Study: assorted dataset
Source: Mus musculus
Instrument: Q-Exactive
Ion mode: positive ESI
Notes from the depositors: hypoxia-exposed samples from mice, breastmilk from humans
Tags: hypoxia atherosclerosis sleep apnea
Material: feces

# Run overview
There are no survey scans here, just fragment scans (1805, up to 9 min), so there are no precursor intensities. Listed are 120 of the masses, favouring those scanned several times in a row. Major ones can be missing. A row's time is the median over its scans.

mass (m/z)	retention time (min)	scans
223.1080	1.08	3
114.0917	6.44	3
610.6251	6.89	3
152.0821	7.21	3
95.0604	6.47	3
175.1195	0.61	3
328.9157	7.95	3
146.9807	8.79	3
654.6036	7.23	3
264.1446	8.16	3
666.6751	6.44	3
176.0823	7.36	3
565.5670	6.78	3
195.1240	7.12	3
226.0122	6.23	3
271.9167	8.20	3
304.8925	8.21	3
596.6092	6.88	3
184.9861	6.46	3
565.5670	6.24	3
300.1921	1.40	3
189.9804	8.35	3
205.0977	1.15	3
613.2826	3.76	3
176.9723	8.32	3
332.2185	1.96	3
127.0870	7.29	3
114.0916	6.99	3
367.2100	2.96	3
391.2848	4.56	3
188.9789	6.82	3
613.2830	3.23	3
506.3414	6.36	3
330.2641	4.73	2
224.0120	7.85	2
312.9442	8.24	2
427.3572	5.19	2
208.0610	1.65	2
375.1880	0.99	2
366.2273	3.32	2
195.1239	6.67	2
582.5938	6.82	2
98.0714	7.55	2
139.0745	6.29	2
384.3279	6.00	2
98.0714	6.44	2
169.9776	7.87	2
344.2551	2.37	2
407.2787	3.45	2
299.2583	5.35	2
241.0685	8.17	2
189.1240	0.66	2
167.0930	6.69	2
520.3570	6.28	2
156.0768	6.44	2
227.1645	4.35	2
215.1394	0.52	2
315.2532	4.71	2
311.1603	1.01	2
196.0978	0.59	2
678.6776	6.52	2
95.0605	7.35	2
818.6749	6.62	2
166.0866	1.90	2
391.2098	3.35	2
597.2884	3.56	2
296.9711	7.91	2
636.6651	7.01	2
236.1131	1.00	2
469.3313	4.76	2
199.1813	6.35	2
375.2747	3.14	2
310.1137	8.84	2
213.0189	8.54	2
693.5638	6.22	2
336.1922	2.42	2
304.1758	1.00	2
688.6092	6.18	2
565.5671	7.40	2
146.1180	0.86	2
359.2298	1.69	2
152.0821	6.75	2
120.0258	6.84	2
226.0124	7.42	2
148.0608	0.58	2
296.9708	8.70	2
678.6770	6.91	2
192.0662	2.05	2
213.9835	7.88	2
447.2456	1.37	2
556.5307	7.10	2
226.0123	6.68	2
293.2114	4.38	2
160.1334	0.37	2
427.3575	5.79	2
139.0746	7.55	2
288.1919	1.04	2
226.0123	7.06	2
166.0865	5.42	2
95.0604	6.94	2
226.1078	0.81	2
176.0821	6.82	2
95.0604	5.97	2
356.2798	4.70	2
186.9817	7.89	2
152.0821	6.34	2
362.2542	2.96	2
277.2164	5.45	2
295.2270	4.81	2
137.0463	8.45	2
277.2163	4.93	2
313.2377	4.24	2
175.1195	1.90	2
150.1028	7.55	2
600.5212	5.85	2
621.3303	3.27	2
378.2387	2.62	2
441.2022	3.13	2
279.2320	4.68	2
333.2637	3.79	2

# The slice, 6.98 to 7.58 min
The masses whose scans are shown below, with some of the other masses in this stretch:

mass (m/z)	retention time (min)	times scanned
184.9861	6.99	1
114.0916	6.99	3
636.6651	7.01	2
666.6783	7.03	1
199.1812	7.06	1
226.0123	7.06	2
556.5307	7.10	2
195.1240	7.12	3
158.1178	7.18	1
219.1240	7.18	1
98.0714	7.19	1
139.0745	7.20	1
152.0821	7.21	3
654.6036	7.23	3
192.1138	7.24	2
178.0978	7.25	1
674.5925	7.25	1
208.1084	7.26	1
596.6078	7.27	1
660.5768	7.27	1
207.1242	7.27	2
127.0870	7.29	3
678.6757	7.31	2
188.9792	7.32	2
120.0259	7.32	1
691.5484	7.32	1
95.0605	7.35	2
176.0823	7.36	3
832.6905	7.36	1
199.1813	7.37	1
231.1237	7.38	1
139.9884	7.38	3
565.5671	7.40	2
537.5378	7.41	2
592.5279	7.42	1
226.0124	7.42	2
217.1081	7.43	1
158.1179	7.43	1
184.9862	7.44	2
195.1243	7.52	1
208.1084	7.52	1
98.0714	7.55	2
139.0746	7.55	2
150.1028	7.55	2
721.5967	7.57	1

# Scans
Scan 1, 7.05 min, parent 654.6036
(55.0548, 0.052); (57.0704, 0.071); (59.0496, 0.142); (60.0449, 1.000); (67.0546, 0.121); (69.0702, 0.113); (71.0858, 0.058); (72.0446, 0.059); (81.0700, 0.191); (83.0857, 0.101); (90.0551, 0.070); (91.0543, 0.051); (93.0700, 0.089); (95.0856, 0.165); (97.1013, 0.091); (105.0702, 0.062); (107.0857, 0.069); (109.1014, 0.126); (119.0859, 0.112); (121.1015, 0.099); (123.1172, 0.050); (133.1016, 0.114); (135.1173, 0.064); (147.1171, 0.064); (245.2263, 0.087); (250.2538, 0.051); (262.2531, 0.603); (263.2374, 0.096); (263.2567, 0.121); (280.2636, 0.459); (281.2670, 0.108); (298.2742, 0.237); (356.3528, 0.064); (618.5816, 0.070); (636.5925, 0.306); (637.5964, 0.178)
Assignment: C40H80NO5+; most likely C40H79NO5 as [M+H]+. No structure assigned. Class: Sphingolipids.
Fragment ions:
m/z 55.0548 C4H7+
m/z 57.0704 C4H9+
m/z 59.0496 C3H7O+
m/z 60.0449 C2H6NO+
m/z 67.0546 C5H7+
m/z 69.0702 C5H9+
m/z 71.0858 C5H11+
m/z 72.0446 C3H6NO+
m/z 81.0700 C6H9+
m/z 83.0857 C6H11+
m/z 90.0551 C3H8NO2+
m/z 91.0543 C7H7+
m/z 93.0700 C7H9+
m/z 95.0856 C7H11+
m/z 97.1013 C7H13+
m/z 105.0702 C8H9+
m/z 107.0857 C8H11+
m/z 109.1014 C8H13+
m/z 119.0859 C9H11+
m/z 121.1015 C9H13+
m/z 123.1172 C9H15+
m/z 133.1016 C10H13+
m/z 135.1173 C10H15+
m/z 147.1171 C11H15+
m/z 245.2263 C18H29+
m/z 250.2538 C17H32N+
m/z 262.2531 C18H32N+
m/z 263.2374 C18H31O+
m/z 280.2636 C18H34NO+
m/z 298.2742 C18H36NO2+
m/z 356.3528 C22H46NO2+
m/z 618.5816 C40H76NO3+ (loss of 2 H2O)
m/z 636.5925 C40H78NO4+ (loss of H2O)

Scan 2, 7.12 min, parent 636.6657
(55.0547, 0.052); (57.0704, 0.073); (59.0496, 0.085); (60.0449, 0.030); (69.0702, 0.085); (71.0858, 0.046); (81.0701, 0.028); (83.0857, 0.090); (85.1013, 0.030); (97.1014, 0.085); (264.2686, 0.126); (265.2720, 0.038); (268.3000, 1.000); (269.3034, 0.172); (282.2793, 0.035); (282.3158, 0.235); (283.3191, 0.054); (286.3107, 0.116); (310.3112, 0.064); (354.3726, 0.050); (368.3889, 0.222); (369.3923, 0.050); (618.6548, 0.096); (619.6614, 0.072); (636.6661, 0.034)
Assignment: C42H86NO2+; most likely C42H85NO2 as [M+H]+. No structure assigned.
Ranked candidates for C42H85NO2 [M+H]+:
0.23 N-[(2S,3R)-3-hydroxyoctadecan-2-yl]tetracosanamide, CCCCCCCCCCCCCCCCCCCCCCCC(=O)NC(C)C(O)CCCCCCCCCCCCCCC
0.77 other
Fragment ions:
m/z 55.0547 C4H7+
m/z 57.0704 C4H9+
m/z 59.0496 C3H7O+
m/z 69.0702 C5H9+
m/z 71.0858 C5H11+
m/z 83.0857 C6H11+
m/z 97.1014 C7H13+
m/z 264.2686 C18H34N+
m/z 268.3000 C18H38N+
m/z 282.3158 C19H40N+
m/z 286.3107 C18H40NO+
m/z 310.3112 C20H40NO+
m/z 354.3726 C23H48NO+
m/z 368.3889 C24H50NO+
m/z 618.6548 C42H84NO+ (loss of H2O)
m/z 636.6661 C42H86NO2+ precursor

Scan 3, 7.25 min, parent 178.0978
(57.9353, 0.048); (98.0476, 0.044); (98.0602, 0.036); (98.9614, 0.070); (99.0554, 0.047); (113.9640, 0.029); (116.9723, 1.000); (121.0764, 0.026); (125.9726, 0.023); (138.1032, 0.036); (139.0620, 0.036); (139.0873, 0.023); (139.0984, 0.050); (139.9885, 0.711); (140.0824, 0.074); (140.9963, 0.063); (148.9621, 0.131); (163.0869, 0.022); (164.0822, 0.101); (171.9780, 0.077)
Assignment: No confident formula. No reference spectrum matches.

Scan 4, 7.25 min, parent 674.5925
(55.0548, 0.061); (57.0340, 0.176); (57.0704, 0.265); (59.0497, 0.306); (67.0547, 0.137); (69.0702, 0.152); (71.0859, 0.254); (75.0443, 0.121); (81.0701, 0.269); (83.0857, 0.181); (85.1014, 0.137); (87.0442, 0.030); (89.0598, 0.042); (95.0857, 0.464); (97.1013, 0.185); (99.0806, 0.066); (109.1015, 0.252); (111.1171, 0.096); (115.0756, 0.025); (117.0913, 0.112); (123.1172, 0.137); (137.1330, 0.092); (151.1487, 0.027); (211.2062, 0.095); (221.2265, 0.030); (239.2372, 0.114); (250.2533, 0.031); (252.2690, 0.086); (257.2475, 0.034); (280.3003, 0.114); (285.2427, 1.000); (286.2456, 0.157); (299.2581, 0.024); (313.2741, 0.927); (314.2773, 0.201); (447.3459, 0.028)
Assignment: C39H80NO7+; most likely C39H76O7 as [M+NH4]+. No structure assigned.
Fragment ions:
m/z 55.0548 C4H7+
m/z 57.0340 C3H5O+
m/z 57.0704 C4H9+
m/z 59.0497 C3H7O+
m/z 67.0547 C5H7+
m/z 69.0702 C5H9+
m/z 71.0859 C5H11+
m/z 75.0443 C3H7O2+
m/z 81.0701 C6H9+
m/z 83.0857 C6H11+
m/z 85.1014 C6H13+
m/z 95.0857 C7H11+
m/z 97.1013 C7H13+
m/z 99.0806 C6H11O+
m/z 109.1015 C8H13+
m/z 111.1171 C8H15+
m/z 117.0913 C6H13O2+
m/z 123.1172 C9H15+
m/z 137.1330 C10H17+
m/z 211.2062 C14H27O+
m/z 239.2372 C16H31O+
m/z 252.2690 C17H34N+
m/z 280.3003 C19H38N+
m/z 285.2427 C17H33O3+
m/z 313.2741 C19H37O3+

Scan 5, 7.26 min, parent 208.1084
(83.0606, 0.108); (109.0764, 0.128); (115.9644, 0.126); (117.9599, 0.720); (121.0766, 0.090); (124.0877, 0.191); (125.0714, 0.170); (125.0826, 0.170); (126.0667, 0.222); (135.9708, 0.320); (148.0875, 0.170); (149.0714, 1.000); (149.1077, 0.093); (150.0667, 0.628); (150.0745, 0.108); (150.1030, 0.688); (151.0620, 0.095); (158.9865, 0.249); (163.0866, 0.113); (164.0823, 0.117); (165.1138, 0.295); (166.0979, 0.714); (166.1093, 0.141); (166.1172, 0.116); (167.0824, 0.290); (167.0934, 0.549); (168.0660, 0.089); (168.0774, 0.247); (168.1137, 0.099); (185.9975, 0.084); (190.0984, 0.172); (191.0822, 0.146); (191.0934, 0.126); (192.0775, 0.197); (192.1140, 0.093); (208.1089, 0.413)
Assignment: Ion formula probably C10H14N3O2+. This spectrum alone may not be enough to confirm it.
Fragment ions:
m/z 83.0606 C4H7N2+
m/z 109.0764 C6H9N2+ (loss of C4H5NO2)
m/z 121.0766 C7H9N2+ (loss of C3H5NO2)
m/z 124.0877 C6H10N3+ (loss of C4H4O2)
m/z 125.0714 C6H9N2O+ (loss of C4H5NO)
m/z 126.0667 C5H8N3O+ (loss of C5H6O)
m/z 148.0875 C8H10N3+ (loss of C2H4O2)
m/z 149.0714 C8H9N2O+ (loss of C2H5NO)
m/z 149.1077 C9H13N2+ (loss of CHNO2)
m/z 150.0667 C7H8N3O+ (loss of C3H6O)
m/z 150.1030 C8H12N3+ (loss of C2H2O2)
m/z 163.0866 C9H11N2O+ (loss of CH3NO)
m/z 164.0823 C8H10N3O+ (loss of C2H4O)
m/z 166.0979 C8H12N3O+ (loss of C2H2O)
m/z 167.0824 C8H11N2O2+ (loss of C2H3N)
m/z 168.0774 C7H10N3O2+ (loss of C3H4)
m/z 190.0984 C10H12N3O+ (loss of H2O)
m/z 191.0822 C10H11N2O2+ (loss of NH3)
m/z 192.0775 C9H10N3O2+ (loss of CH4)
m/z 208.1089 C10H14N3O2+ precursor

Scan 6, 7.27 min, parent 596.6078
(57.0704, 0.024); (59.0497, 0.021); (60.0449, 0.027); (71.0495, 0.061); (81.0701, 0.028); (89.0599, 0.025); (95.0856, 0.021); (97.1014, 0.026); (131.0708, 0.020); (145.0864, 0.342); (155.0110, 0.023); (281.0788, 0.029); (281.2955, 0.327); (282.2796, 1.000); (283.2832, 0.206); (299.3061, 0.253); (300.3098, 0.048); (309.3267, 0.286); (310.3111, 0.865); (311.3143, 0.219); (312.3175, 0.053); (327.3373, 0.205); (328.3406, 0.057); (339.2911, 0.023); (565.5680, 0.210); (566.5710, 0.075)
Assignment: Ion formula probably C37H78N3O2+.
Ranked candidates for C37H74N2O2 [M+NH4]+:
0.50 N-[2-(heptadecanoylamino)ethyl]octadecanamide, CCCCCCCCCCCCCCCCCC(=O)NCCNC(=O)CCCCCCCCCCCCCCCC
0.50 other
Fragment ions:
m/z 71.0495 C4H7O+
m/z 281.2955 C18H37N2+
m/z 282.2796 C18H36NO+
m/z 299.3061 C18H39N2O+
m/z 309.3267 C20H41N2+
m/z 310.3111 C20H40NO+
m/z 327.3373 C20H43N2O+
m/z 565.5680 C36H73N2O2+ (loss of CH5N)

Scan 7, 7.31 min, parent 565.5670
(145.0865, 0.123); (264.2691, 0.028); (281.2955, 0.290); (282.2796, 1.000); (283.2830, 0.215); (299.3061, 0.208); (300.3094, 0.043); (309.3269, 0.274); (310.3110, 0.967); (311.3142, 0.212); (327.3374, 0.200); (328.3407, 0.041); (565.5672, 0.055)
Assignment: Likely N-[2-(hexadecanoylamino)ethyl]octadecanamide, CCCCCCCCCCCCCCCCCC(=O)NCCNC(=O)CCCCCCCCCCCCCCC or a close isomer (C36H72N2O2, [M+H]+). Class: Fatty Acyls.
Fragment ions:
m/z 281.2955 C18H37N2+
m/z 282.2796 C18H36NO+
m/z 299.3061 C18H39N2O+
m/z 309.3269 C20H41N2+
m/z 310.3110 C20H40NO+
m/z 327.3374 C20H43N2O+
m/z 565.5672 C36H73N2O2+ precursor

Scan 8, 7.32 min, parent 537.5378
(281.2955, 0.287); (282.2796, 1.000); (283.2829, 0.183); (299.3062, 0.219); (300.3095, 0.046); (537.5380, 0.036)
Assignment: Tentatively N-[2-(hexadecanoylamino)ethyl]hexadecanamide, CCCCCCCCCCCCCCCC(=O)NCCNC(=O)CCCCCCCCCCCCCCC or a related isomer (C34H68N2O2, [M+H]+).
Fragment ions:
m/z 281.2955 C18H37N2+
m/z 282.2796 C18H36NO+
m/z 299.3062 C18H39N2O+
m/z 537.5380 C34H69N2O2+ precursor

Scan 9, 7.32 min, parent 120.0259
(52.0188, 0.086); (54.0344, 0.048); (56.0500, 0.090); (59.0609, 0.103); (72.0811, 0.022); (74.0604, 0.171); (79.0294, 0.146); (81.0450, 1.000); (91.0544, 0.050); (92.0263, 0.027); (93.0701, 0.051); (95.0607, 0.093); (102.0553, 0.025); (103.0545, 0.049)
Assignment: No confident formula. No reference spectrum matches.

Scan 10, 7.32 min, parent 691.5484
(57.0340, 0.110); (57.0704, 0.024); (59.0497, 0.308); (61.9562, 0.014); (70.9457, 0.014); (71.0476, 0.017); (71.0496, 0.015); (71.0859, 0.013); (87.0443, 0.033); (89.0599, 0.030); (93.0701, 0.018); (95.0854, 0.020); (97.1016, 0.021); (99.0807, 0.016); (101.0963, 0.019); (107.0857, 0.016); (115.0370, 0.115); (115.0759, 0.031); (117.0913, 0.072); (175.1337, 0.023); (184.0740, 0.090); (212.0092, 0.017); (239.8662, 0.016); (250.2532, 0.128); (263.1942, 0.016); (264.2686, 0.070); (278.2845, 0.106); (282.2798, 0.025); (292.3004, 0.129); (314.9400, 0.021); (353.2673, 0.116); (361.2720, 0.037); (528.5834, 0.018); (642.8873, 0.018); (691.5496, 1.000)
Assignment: Ion formula probably C40H76NaO7+. A better scan would help confirm this.
Fragment ions:
m/z 57.0340 C3H5O+
m/z 57.0704 C4H9+
m/z 59.0497 C3H7O+
m/z 71.0496 C4H7O+
m/z 71.0859 C5H11+
m/z 87.0443 C4H7O2+
m/z 93.0701 C7H9+
m/z 95.0854 C7H11+
m/z 97.1016 C7H13+
m/z 99.0807 C6H11O+
m/z 101.0963 C6H13O+
m/z 107.0857 C8H11+
m/z 115.0370 C3H8NaO3+
m/z 115.0759 C6H11O2+
m/z 117.0913 C6H13O2+
m/z 175.1337 C9H19O3+
m/z 353.2673 C19H38NaO4+
m/z 361.2720 C21H38NaO3+
m/z 691.5496 C40H76NaO7+ precursor

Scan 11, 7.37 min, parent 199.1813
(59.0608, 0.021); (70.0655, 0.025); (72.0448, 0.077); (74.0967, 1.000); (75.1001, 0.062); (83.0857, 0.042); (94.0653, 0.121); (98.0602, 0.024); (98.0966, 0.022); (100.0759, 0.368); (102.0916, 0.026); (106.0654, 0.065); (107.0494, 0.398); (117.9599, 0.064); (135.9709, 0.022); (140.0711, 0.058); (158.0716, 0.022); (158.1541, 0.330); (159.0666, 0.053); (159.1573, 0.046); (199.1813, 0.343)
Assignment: Ion formula probably C11H23N2O+.
Fragment ions:
m/z 72.0448 C3H6NO+
m/z 74.0967 C4H12N+
m/z 83.0857 C6H11+
m/z 94.0653 C6H8N+
m/z 100.0759 C5H10NO+ (loss of C6H13N)
m/z 106.0654 C7H8N+
m/z 107.0494 C7H7O+
m/z 158.1541 C9H20NO+ (loss of C2H3N)
m/z 199.1813 C11H23N2O+ precursor

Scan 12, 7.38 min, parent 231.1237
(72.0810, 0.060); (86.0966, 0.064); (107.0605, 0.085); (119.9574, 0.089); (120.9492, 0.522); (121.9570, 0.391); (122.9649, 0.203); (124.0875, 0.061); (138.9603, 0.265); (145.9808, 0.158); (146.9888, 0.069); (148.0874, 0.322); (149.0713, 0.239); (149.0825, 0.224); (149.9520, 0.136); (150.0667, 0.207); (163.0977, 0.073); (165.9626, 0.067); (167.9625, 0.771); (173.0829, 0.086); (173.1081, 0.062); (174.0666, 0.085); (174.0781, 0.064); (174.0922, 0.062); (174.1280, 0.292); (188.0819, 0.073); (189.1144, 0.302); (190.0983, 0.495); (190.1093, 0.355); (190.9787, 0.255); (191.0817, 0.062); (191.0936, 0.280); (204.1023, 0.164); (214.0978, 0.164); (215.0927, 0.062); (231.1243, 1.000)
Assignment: Ion formula probably C12H15N4O+. This spectrum alone may not be enough to confirm it.

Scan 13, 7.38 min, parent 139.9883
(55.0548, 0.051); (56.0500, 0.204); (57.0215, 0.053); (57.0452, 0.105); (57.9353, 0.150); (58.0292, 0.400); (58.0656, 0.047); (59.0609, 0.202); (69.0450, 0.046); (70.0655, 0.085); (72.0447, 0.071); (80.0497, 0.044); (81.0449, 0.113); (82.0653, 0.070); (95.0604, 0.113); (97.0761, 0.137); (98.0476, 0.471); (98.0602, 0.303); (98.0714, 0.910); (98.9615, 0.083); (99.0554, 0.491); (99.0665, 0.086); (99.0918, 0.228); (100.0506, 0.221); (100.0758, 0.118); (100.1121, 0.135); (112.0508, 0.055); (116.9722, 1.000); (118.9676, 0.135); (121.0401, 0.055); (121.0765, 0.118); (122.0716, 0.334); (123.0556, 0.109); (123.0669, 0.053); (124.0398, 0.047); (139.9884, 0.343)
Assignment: Reads as inorganic or metal-containing ion. A better scan would help confirm this.

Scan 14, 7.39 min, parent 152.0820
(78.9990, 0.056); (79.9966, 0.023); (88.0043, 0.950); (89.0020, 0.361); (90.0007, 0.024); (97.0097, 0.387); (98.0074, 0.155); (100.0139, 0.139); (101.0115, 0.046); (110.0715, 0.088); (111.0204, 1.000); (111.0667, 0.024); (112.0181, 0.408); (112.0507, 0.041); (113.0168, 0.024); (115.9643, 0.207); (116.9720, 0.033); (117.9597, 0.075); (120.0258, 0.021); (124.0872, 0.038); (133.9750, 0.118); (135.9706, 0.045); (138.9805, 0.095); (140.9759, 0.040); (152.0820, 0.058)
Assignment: Ion formula probably C7H10N3O+. This spectrum alone may not be enough to confirm it. Much of the strong signal is not assigned to this ion.

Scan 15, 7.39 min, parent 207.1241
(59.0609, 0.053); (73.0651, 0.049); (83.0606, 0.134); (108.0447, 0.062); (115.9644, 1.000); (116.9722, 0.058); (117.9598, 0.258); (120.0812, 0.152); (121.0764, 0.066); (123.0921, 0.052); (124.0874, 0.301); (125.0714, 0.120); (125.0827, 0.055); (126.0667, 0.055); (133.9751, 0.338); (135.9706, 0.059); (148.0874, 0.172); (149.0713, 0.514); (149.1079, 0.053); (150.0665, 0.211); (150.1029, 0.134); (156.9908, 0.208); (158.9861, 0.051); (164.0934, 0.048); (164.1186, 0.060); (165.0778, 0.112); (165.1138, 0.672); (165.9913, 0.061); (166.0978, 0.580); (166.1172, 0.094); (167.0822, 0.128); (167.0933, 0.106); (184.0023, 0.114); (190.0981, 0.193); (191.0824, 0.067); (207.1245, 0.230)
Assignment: The ion is C10H15N4O+. A better scan would help confirm this.
Fragment ions:
m/z 59.0609 C2H7N2+
m/z 73.0651 C4H9O+
m/z 83.0606 C4H7N2+
m/z 108.0447 C6H6NO+ (loss of C4H9N3)
m/z 120.0812 C8H10N+ (loss of C2H5N3O)
m/z 121.0764 C7H9N2+ (loss of C3H6N2O)
m/z 123.0921 C7H11N2+ (loss of C3H4N2O)
m/z 124.0874 C6H10N3+ (loss of C4H5NO)
m/z 125.0714 C6H9N2O+ (loss of C4H6N2)
m/z 125.0827 C5H9N4+ (loss of C5H6O)
m/z 126.0667 C5H8N3O+ (loss of C5H7N)
m/z 148.0874 C8H10N3+ (loss of C2H5NO)
m/z 149.0713 C8H9N2O+ (loss of C2H6N2)
m/z 149.1079 C9H13N2+ (loss of CH2N2O)
m/z 150.0665 C7H8N3O+ (loss of C3H7N)
m/z 150.1029 C8H12N3+ (loss of C2H3NO)
m/z 164.1186 C9H14N3+ (loss of HNCO)
m/z 165.0778 C7H9N4O+ (loss of C3H6)
m/z 165.1138 C8H13N4+ (loss of C2H2O)
m/z 166.0978 C8H12N3O+ (loss of C2H3N)
m/z 167.0933 C7H11N4O+ (loss of C3H4)
m/z 190.0981 C10H12N3O+ (loss of NH3)
m/z 207.1245 C10H15N4O+ precursor

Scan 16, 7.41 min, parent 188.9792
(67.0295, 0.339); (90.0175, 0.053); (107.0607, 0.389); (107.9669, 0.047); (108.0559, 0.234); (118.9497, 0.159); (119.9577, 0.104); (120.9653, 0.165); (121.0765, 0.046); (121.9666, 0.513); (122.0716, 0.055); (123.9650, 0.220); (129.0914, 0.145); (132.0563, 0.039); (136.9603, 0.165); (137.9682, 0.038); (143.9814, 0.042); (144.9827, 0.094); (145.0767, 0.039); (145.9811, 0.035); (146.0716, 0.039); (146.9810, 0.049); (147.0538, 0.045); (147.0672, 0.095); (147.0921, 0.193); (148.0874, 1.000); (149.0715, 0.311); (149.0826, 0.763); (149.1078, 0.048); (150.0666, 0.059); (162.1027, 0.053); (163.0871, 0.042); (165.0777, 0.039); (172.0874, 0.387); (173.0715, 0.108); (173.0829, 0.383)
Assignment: No confident formula. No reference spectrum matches.

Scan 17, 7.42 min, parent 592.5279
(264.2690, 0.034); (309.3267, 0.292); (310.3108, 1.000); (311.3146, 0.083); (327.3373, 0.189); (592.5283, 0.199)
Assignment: Likely the lipid Cer 35:0;O3 (C35H71NO4, [M+Na]+). This ion alone may not settle the call.
Fragment ions:
m/z 310.3108 C20H40NO+
m/z 592.5283 C35H71NNaO4+ precursor

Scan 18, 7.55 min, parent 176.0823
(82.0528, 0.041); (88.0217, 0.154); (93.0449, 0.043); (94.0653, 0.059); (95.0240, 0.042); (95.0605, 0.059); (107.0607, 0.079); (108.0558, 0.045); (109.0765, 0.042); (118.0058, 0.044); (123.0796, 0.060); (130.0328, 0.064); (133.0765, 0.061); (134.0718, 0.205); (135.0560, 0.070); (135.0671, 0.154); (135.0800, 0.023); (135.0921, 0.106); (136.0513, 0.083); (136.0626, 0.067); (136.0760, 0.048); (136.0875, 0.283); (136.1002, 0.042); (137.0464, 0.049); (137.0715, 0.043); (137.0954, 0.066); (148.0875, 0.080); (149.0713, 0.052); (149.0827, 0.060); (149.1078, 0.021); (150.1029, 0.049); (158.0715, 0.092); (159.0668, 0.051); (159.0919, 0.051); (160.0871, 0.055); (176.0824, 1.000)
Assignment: Ion formula probably C9H10N3O+.
Fragment ions:
m/z 93.0449 C5H5N2+ (loss of C4H5NO)
m/z 94.0653 C6H8N+ (loss of C3H2N2O)
m/z 95.0240 C4H3N2O+ (loss of C5H7N)
m/z 95.0605 C5H7N2+ (loss of C4H3NO)
m/z 107.0607 C6H7N2+ (loss of C3H3NO)
m/z 108.0558 C5H6N3+ (loss of C4H4O)
m/z 109.0765 C6H9N2+ (loss of C3HNO)
m/z 123.0796 C6H9N3+•
m/z 133.0765 C8H9N2+ (loss of HNCO)
m/z 134.0718 C7H8N3+ (loss of C2H2O)
m/z 135.0560 C7H7N2O+ (loss of C2H3N)
m/z 136.0513 C6H6N3O+ (loss of C3H4)
m/z 136.0626 C7H8N2O+•
m/z 136.0760 C8H10NO+ (loss of CN2)
m/z 137.0715 C7H9N2O+ (loss of C2HN)
m/z 148.0875 C8H10N3+ (loss of CO)
m/z 149.0713 C8H9N2O+ (loss of HCN)
m/z 158.0715 C9H8N3+ (loss of H2O)
m/z 176.0824 C9H10N3O+ precursor

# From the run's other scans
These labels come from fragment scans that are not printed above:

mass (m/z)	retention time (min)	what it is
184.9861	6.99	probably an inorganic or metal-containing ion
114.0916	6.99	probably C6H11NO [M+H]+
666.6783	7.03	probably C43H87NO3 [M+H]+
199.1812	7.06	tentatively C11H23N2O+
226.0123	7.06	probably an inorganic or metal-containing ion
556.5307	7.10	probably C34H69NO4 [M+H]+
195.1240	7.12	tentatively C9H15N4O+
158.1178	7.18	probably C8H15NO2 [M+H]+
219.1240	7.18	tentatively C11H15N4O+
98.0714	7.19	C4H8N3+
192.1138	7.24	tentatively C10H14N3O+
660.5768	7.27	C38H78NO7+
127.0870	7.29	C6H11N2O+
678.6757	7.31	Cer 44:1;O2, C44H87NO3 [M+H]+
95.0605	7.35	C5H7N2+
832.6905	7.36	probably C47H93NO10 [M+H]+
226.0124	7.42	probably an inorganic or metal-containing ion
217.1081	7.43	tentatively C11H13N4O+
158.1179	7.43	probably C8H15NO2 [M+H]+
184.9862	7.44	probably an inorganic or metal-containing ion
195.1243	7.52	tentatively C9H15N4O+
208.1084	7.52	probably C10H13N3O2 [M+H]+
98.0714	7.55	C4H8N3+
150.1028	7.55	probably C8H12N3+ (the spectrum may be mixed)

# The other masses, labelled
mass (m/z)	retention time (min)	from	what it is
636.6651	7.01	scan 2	probably C42H85NO2 [M+H]+
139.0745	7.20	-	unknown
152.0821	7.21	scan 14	tentatively C7H10N3O+ (the spectrum may be mixed)
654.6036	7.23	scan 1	probably C40H79NO5 [M+H]+
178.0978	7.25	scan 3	unknown
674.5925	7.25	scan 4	probably C39H76O7 [M+NH4]+
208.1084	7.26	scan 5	tentatively C10H14N3O2+
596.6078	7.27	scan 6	tentatively C37H78N3O2+
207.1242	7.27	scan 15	probably C10H15N4O+
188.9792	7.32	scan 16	unknown
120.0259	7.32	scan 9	unknown
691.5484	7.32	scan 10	tentatively C40H76NaO7+
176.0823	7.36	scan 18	tentatively C9H10N3O+
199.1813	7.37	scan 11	tentatively C11H23N2O+
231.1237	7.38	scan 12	tentatively C12H15N4O+
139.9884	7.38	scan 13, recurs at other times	probably an inorganic or metal-containing ion (perhaps background, or a peak's tail)
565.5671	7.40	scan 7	likely N-[2-(hexadecanoylamino)ethyl]octadecanamide or an isomer, C36H72N2O2 [M+H]+, usually a lab contaminant
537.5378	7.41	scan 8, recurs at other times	tentatively N-[2-(hexadecanoylamino)ethyl]hexadecanamide or an isomer, C34H68N2O2 [M+H]+, usually a lab contaminant (perhaps background, or a peak's tail)
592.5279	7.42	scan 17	likely Cer 35:0;O3, C35H71NO4 [M+Na]+
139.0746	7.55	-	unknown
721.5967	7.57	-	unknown